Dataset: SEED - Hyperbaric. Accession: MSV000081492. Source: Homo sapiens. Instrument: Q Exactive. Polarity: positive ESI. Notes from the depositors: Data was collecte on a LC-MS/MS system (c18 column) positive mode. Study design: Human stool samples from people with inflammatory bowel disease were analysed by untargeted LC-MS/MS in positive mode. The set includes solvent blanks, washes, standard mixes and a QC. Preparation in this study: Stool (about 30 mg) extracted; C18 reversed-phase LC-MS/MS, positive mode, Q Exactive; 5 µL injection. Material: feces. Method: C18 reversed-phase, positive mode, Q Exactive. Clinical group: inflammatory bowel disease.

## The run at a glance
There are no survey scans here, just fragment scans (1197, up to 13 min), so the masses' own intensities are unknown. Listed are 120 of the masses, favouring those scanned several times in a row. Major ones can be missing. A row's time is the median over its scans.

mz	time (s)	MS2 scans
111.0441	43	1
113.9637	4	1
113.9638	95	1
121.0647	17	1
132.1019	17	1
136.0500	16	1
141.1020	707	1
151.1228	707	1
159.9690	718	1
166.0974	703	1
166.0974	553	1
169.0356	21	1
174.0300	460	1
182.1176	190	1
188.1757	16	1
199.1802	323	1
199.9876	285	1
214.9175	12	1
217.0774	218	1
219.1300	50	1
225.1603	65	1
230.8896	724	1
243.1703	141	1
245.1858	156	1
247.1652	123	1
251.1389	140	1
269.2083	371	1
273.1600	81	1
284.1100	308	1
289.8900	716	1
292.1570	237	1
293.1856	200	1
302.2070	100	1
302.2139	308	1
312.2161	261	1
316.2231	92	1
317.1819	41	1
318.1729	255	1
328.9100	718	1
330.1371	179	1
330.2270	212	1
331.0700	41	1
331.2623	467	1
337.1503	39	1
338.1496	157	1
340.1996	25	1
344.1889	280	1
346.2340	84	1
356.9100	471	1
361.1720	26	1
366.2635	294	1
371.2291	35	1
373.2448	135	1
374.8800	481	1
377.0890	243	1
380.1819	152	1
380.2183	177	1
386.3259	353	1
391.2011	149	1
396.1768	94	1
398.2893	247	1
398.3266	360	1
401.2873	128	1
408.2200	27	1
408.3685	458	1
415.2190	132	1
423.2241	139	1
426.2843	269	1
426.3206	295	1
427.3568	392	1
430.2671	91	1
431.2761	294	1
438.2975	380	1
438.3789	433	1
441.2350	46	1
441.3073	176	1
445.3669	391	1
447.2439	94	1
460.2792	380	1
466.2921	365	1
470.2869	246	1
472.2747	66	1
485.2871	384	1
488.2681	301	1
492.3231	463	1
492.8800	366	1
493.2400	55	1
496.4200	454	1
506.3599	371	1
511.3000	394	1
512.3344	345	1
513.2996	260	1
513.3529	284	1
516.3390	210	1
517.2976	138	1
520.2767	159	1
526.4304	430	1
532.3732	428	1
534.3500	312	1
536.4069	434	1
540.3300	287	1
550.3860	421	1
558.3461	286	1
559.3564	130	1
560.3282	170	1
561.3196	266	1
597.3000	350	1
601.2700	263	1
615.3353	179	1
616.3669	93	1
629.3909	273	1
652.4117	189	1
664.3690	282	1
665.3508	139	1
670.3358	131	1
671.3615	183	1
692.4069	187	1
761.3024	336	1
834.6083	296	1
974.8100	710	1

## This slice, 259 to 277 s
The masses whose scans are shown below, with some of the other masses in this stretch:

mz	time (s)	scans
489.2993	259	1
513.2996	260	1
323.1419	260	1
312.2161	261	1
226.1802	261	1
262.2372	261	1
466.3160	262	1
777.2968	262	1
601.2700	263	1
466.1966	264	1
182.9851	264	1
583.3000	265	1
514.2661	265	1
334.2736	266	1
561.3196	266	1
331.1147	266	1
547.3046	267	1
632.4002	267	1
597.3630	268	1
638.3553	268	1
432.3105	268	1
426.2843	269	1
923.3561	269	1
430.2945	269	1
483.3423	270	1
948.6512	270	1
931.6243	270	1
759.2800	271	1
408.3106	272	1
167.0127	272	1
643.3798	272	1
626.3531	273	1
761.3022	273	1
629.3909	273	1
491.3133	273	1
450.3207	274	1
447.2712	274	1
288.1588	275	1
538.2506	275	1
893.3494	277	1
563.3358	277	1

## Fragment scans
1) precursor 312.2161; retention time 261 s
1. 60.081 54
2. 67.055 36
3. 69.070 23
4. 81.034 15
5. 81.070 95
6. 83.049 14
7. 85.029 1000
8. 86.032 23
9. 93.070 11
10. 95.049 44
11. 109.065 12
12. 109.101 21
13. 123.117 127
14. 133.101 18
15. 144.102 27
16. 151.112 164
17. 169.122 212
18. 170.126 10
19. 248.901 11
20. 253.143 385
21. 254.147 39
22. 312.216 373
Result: Peaks explained: 253.143 C14H21O4+, 169.122 C10H17O2+, 85.029 C4H5O2+. Level 3: CAR 10:2 | C17H29NO4 | [M+H]+.

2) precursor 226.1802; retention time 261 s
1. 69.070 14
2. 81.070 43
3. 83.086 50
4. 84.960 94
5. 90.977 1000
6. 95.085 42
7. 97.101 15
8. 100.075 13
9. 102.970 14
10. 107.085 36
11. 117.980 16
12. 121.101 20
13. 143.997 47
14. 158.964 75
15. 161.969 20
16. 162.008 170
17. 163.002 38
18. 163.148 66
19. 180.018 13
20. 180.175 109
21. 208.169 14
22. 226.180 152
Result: Tentative composition C13H24NO2+. A better scan would help confirm this. Much of the strong signal is not assigned to this ion.

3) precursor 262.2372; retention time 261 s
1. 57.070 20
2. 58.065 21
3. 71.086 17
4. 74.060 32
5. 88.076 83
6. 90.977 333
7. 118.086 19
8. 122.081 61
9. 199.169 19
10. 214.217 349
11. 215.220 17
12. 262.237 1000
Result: Assigned ions: 214.217 C13H28NO+, 122.081 C4H12NO3+, 88.076 C4H10NO+, 74.060 C3H8NO+. The ion is C14H32NO3+. Class: Organonitrogen compounds.
Possible structures for C14H32NO3 [M]+ (probability):
- CCCCCCCCCC[N+](O)(CCO)CCO (in silico): 15%
- not listed: 85%

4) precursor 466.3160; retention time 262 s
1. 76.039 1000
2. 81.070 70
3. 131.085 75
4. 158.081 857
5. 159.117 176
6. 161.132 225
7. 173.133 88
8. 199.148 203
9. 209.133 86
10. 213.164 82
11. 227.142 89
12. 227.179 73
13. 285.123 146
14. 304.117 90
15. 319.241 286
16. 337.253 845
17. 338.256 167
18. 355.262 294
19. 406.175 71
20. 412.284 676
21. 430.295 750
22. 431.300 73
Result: Assigned ions: 430.295 C26H40NO4+, 412.284 C26H38NO3+, 355.262 C24H35O2+, 337.253 C24H33O+, 158.081 C7H12NO3+, 76.039 C2H6NO2+. Tentatively glycohyocholic acid, CC(CCC(=O)NCC(=O)O)C1CCC2C3C(O)C(O)C4CC(O)CCC4(C)C3CCC12C (C26H43NO6, [M+H]+). Class: Steroids and steroid derivatives.
Possible structures for C26H43NO6 [M+H]+ (probability):
- glycohyocholic acid, CC(CCC(=O)NCC(=O)O)C1CCC2C3C(O)C(O)C4CC(O)CCC4(C)C3CCC12C: 66%
- not listed: 34%

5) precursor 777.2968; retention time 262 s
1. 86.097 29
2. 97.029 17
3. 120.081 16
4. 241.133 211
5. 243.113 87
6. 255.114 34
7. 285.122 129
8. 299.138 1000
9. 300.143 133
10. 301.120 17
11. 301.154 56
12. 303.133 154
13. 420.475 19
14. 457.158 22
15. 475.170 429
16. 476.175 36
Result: Fragments: 475.170 C23H27N2O9+, 299.138 C17H19N2O3+, 241.133 C15H17N2O+. Likely formula C39H44N4O13 ([M+H]+, ion C39H45N4O13+). Class: Tetrapyrroles and derivatives.

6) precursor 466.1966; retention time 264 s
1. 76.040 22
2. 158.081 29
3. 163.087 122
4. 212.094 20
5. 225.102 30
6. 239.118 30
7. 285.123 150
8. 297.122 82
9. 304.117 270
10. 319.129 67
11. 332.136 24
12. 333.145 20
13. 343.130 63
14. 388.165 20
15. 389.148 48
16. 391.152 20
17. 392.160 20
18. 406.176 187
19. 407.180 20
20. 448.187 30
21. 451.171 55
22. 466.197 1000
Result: Assigned product ions: 406.176 C23H24N3O4+, 304.117 C16H18NO5+, 285.123 C16H17N2O3+, 163.087 C9H11N2O+. Likely formula C25H27N3O6 ([M+H]+, ion C25H28N3O6+). Class: Tetrapyrroles and derivatives.
Possible structures for C25H27N3O6 [M+H]+ (probability):
- Uroerythrin, C=CC1=C(C)C(=O)N=C1C=c1[nH]c(=Cc2[nH]c(O)c(C)c2CCC(=O)O)c(CCC(=O)O)c1C: 29%
- C=CC1=C(C)C(=Cc2[nH]c(C=C3NC(=O)C(C)=C3CCC(=O)O)c(CCC(=O)O)c2C)NC1=O: 25%
- not listed: 46%

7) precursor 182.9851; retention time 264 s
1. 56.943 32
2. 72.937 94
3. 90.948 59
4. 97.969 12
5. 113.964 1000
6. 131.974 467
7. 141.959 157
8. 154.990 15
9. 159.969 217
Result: Reads as inorganic or metal-containing ion.

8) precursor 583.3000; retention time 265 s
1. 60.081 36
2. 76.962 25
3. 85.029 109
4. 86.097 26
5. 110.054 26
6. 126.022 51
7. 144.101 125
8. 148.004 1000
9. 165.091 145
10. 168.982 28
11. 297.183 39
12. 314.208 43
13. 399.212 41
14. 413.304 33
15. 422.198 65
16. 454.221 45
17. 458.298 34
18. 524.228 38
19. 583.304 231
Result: Fragments with one fitting formula: 165.091 C10H13O2+, 85.029 C4H5O2+.

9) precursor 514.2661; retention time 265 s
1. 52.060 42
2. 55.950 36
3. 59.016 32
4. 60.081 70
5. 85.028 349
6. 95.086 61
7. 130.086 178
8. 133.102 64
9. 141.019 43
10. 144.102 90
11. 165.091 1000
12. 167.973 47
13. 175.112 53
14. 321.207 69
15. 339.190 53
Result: Fragments: 165.091 C10H13O2+, 85.028 C4H5O2+. Likely formula C25H36O10 ([M+NH4]+, ion C25H40NO10+). Class: Organooxygen compounds.
Possible structures for C25H36O10 [M+NH4]+ (probability):
- alpha-CMBHC glucuronide, Cc1c(C)c2c(c(C)c1OC1OC(C(=O)O)C(O)C(O)C1O)CCC(C)(CCCC(C)C(=O)O)O2: 32%
- Cc1c(C)c2c(c(C)c1O)CCC(C)(CCCC(C)C(=O)OC1OC(C(=O)O)C(O)C(O)C1O)O2 (in silico): 4%
- not listed: 64%

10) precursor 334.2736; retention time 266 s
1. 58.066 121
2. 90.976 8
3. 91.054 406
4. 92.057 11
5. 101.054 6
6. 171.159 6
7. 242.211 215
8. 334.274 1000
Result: Likely formula C21H36NO2 ([M]+, ion C21H36NO2+). Class: Benzene and substituted derivatives.
Possible structures for C21H36NO2 [M]+ (probability):
- C[N+](C)(CCCCCCCCCCCC(=O)O)Cc1ccccc1 (in silico): 20%
- not listed: 80%

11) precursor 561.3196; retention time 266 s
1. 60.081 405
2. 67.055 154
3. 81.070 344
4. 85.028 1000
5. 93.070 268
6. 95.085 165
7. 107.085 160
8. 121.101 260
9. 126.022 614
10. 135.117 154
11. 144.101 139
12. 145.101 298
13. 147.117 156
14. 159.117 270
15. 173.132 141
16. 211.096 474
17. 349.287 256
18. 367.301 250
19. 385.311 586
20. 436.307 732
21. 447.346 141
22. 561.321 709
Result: Fragments with one fitting formula: 159.117 C12H15+, 145.101 C11H13+, 85.028 C4H5O2+, 81.070 C6H9+, 60.081 C3H10N+. Commonly read as 85.028 (the acylcarnitine marker), though other structures fit.

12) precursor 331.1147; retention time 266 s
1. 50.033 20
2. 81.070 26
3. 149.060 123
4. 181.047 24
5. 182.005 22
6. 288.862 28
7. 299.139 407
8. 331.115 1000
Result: Tentative composition C16H20NaO6+. Another ion of the same compound would help confirm this.

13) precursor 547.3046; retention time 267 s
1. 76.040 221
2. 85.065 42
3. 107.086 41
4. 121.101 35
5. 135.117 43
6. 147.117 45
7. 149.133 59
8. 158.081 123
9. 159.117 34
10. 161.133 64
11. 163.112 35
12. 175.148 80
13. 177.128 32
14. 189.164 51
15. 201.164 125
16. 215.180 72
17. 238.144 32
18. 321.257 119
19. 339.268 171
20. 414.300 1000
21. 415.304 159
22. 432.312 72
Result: Fragment formulas: 339.268 C24H35O+, 215.180 C16H23+, 201.164 C15H21+, 175.148 C13H19+, 158.081 C7H12NO3+, 76.040 C2H6NO2+. The ion is C26H47N2O8S+.

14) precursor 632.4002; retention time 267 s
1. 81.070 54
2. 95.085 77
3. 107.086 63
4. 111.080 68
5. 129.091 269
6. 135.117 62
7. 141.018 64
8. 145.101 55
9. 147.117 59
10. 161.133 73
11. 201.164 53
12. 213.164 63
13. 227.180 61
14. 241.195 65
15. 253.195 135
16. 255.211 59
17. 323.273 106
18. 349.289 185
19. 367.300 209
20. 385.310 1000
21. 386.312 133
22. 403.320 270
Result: Fragments: 403.320 C26H43O3+, 129.091 C7H13O2+. Likely formula C32H54O11 ([M+NH4]+, ion C32H58NO11+).

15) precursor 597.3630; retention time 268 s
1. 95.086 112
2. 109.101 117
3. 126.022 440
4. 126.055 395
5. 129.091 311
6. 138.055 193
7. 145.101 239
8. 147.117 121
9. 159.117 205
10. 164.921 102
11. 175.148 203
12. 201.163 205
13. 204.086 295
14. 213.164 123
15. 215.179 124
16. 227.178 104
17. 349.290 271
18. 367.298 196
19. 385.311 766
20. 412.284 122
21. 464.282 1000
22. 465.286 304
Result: Fragments: 385.311 C26H41O2+, 129.091 C7H13O2+. Tentative composition C32H53O10+.

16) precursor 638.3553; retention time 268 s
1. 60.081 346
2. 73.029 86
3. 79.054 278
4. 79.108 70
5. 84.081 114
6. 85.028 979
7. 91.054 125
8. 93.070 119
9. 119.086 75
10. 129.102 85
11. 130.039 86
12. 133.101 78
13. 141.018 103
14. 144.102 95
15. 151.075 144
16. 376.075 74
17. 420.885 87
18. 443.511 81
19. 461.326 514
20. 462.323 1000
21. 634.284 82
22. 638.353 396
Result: Mass differences fit C6H8O6 to 462.323. Fragments with one fitting formula: 93.070 C7H9+, 91.054 C7H7+, 85.028 C4H5O2+, 79.054 C6H7+, 60.081 C3H10N+. Commonly read as 85.028 (the acylcarnitine marker), though other structures fit.

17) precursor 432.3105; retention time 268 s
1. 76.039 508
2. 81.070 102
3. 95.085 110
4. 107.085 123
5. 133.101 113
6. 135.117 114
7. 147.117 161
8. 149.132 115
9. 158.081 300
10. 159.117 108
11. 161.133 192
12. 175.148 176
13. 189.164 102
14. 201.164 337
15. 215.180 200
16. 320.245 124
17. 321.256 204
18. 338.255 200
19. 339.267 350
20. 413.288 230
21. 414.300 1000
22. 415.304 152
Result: Fragments: 414.300 C26H40NO3+, 76.039 C2H6NO2+. Glycoursodeoxycholic acid, C26H43NO5, [M+H-H2O]+, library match (level 2). SMILES CC(CCC(=O)NCC(=O)O)C1CCC2C3C(O)CC4CC(O)CCC4(C)C3CCC12C. Class: Lipids and lipid-like molecules / Steroids and steroid derivatives.

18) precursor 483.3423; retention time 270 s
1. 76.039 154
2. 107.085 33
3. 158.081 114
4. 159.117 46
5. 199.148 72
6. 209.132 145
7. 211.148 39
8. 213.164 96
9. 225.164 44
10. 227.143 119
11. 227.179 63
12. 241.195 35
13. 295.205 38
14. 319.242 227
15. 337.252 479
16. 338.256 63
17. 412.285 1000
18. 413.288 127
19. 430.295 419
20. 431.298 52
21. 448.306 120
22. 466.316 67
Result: Assigned ions: 430.295 C26H40NO4+, 412.285 C26H38NO3+, 337.252 C24H33O+, 319.242 C24H31+, 209.132 C16H17+, 76.039 C2H6NO2+. Putatively glycocholic acid (C26H43NO6, [M+NH4]+): CC(CCC(O)=NCC(=O)O)C1CCC2C3C(O)CC4CC(O)CCC4(C)C3CC(O)C12C

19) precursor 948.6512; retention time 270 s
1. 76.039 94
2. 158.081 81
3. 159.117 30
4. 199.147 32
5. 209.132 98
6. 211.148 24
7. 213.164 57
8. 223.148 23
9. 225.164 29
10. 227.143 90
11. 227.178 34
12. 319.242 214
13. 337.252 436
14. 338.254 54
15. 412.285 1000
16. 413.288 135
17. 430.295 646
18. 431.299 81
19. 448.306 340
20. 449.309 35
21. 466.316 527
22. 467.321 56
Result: Elutes with scan 18, and the two masses fit one molecule, C26H43NO6, as [M+NH4]+ there and [2M+NH4]+ here. Tentatively glycocholic acid, CC(CCC(=O)NCC(=O)O)C1CCC2C3C(O)CC4CC(O)CCC4(C)C3CC(O)C12C (C26H43NO6, [2M+NH4]+). Another ion of the same compound would help confirm this.

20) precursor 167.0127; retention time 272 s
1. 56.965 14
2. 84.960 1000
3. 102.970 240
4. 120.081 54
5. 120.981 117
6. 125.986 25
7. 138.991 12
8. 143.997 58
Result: Reads as inorganic or metal-containing ion.

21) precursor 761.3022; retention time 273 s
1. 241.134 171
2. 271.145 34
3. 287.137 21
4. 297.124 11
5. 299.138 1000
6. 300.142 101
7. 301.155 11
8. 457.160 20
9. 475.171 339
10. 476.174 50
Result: Assigned product ions: 475.171 C23H27N2O9+, 299.138 C17H19N2O3+, 241.134 C15H17N2O+. Likely formula C39H44N4O12 ([M+H]+, ion C39H45N4O12+). Class: Tetrapyrroles and derivatives.
Possible structures for C39H44N4O12 [M+H]+ (probability):
- Bilirubin glucuronide, C=CC1=C(C)C(=Cc2[nH]c(Cc3[nH]c(C=C4NC(=O)C(C)=C4C=C)c(C)c3CCC(=O)O)c(CCC(=O)OC3OC(C(=O)O)C(O)C(O)C3O)c2C)NC1=O: 25%
- mono(glucosyluronic acid)bilirubin, C=CC1=C(C)C(=Cc2[nH]c(Cc3[nH]c(C=C4NC(=O)C(C)=C4C=C)c(C)c3CCC(=O)OC3OC(C(=O)O)C(O)C(O)C3O)c(CCC(=O)O)c2C)NC1=O: 21%
- C=CC1=C(C)C(=Cc2[nH]c(Cc3[nH]c(C=C4NC(=O)C(C)=C4C=C)c(C)c3CCC(=O)O)c(CCC(=O)OC3C(O)OC(C(=O)O)C(O)C3O)c2C)NC1=O: 6%
- not listed: 48%

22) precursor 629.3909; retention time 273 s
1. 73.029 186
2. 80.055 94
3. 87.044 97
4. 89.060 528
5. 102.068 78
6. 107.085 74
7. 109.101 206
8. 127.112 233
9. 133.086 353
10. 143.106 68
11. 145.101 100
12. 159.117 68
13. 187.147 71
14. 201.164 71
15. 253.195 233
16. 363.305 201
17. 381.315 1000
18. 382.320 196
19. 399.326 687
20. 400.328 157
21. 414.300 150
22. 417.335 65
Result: Fragments: 399.326 C27H43O2+, 89.060 C4H9O2+. Likely formula C33H56O11 ([M+H]+, ion C33H57O11+). Class: Steroids and steroid derivatives.

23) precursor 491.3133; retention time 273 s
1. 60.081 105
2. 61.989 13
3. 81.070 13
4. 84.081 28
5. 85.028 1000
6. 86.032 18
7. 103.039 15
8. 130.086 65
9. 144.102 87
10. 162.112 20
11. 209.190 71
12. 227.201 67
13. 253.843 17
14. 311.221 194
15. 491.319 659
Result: Fragments with one fitting formula: 144.102 C7H14NO2+, 130.086 C6H12NO2+, 85.028 C4H5O2+, 60.081 C3H10N+. Commonly read as 85.028 (the acylcarnitine marker), though other structures fit.

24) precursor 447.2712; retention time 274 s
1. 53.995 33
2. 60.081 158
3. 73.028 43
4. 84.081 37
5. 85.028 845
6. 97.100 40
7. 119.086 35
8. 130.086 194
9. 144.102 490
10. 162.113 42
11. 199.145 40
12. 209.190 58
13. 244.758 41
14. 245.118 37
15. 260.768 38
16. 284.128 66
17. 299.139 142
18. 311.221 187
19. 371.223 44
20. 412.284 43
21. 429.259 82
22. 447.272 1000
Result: Fragments with one fitting formula: 144.102 C7H14NO2+, 130.086 C6H12NO2+, 85.028 C4H5O2+, 73.028 C3H5O2+, 60.081 C3H10N+. Commonly read as 85.028 (the acylcarnitine marker), though other structures fit.

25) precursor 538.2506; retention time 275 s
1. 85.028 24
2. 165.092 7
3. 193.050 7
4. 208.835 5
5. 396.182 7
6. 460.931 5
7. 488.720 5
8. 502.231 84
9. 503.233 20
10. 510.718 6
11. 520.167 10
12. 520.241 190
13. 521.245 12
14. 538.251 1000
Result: Mass differences fit H2O to 520.241, 2 H2O to 502.231. Fragments with one fitting formula: 85.028 C4H5O2+.

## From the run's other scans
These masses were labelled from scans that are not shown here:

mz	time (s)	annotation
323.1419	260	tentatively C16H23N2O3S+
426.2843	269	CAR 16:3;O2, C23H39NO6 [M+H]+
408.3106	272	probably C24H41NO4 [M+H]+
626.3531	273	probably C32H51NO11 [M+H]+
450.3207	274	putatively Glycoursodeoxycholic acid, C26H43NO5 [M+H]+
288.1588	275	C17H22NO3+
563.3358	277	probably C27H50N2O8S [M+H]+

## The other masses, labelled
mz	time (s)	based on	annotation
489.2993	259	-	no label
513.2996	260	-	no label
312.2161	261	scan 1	CAR 10:2, C17H29NO4 [M+H]+
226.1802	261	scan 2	tentatively C13H24NO2+ (the spectrum may be mixed)
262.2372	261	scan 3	C14H32NO3+
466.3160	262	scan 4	tentatively glycohyocholic acid, C26H43NO6 [M+H]+
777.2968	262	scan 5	probably C39H44N4O13 [M+H]+
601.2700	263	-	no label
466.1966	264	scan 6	probably C25H27N3O6 [M+H]+
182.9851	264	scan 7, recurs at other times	probably an inorganic or metal-containing ion (perhaps background, or a peak's tail)
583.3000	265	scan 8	no label
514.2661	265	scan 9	probably C25H36O10 [M+NH4]+
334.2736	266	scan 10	probably C21H36NO2 [M]+
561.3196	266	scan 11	no label
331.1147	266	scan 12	tentatively C16H20NaO6+
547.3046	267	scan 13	probably C26H47N2O8S+
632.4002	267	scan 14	probably C32H54O11 [M+NH4]+
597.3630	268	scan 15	tentatively C32H53O10+
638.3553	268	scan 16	no label
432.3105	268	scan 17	putatively Glycoursodeoxycholic acid, C26H43NO5 [M+H-H2O]+
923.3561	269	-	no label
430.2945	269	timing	probably [M+H-2H2O]+ of the molecule that gives 483.3423 (putatively glycocholic acid)
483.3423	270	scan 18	putatively glycocholic acid, C26H43NO6 [M+NH4]+
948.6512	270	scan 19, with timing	probably [2M+NH4]+ of the molecule that gives 483.3423 (putatively glycocholic acid)
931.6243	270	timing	probably [2M+H]+ of the molecule that gives 483.3423 (putatively glycocholic acid)
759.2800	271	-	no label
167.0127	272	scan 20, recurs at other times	probably an inorganic or metal-containing ion (perhaps background, or a peak's tail)
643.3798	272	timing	probably [M+NH4]+ of the molecule that gives 626.3531 (C32H51NO11)
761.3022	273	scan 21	probably C39H44N4O12 [M+H]+
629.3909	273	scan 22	probably C33H56O11 [M+H]+
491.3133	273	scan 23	no label
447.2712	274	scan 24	no label
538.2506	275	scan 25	no label
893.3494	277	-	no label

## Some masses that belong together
- At 270 s, 4 masses probably come from one molecule, putatively glycocholic acid (C26H43NO6): 483.3423 [M+NH4]+, 430.2945 [M+H-2H2O]+, 931.6243 [2M+H]+ and 948.6512 [2M+NH4]+.
- At 273 s, 2 masses probably come from one molecule, C32H51NO11: 626.3531 [M+H]+ and 643.3798 [M+NH4]+.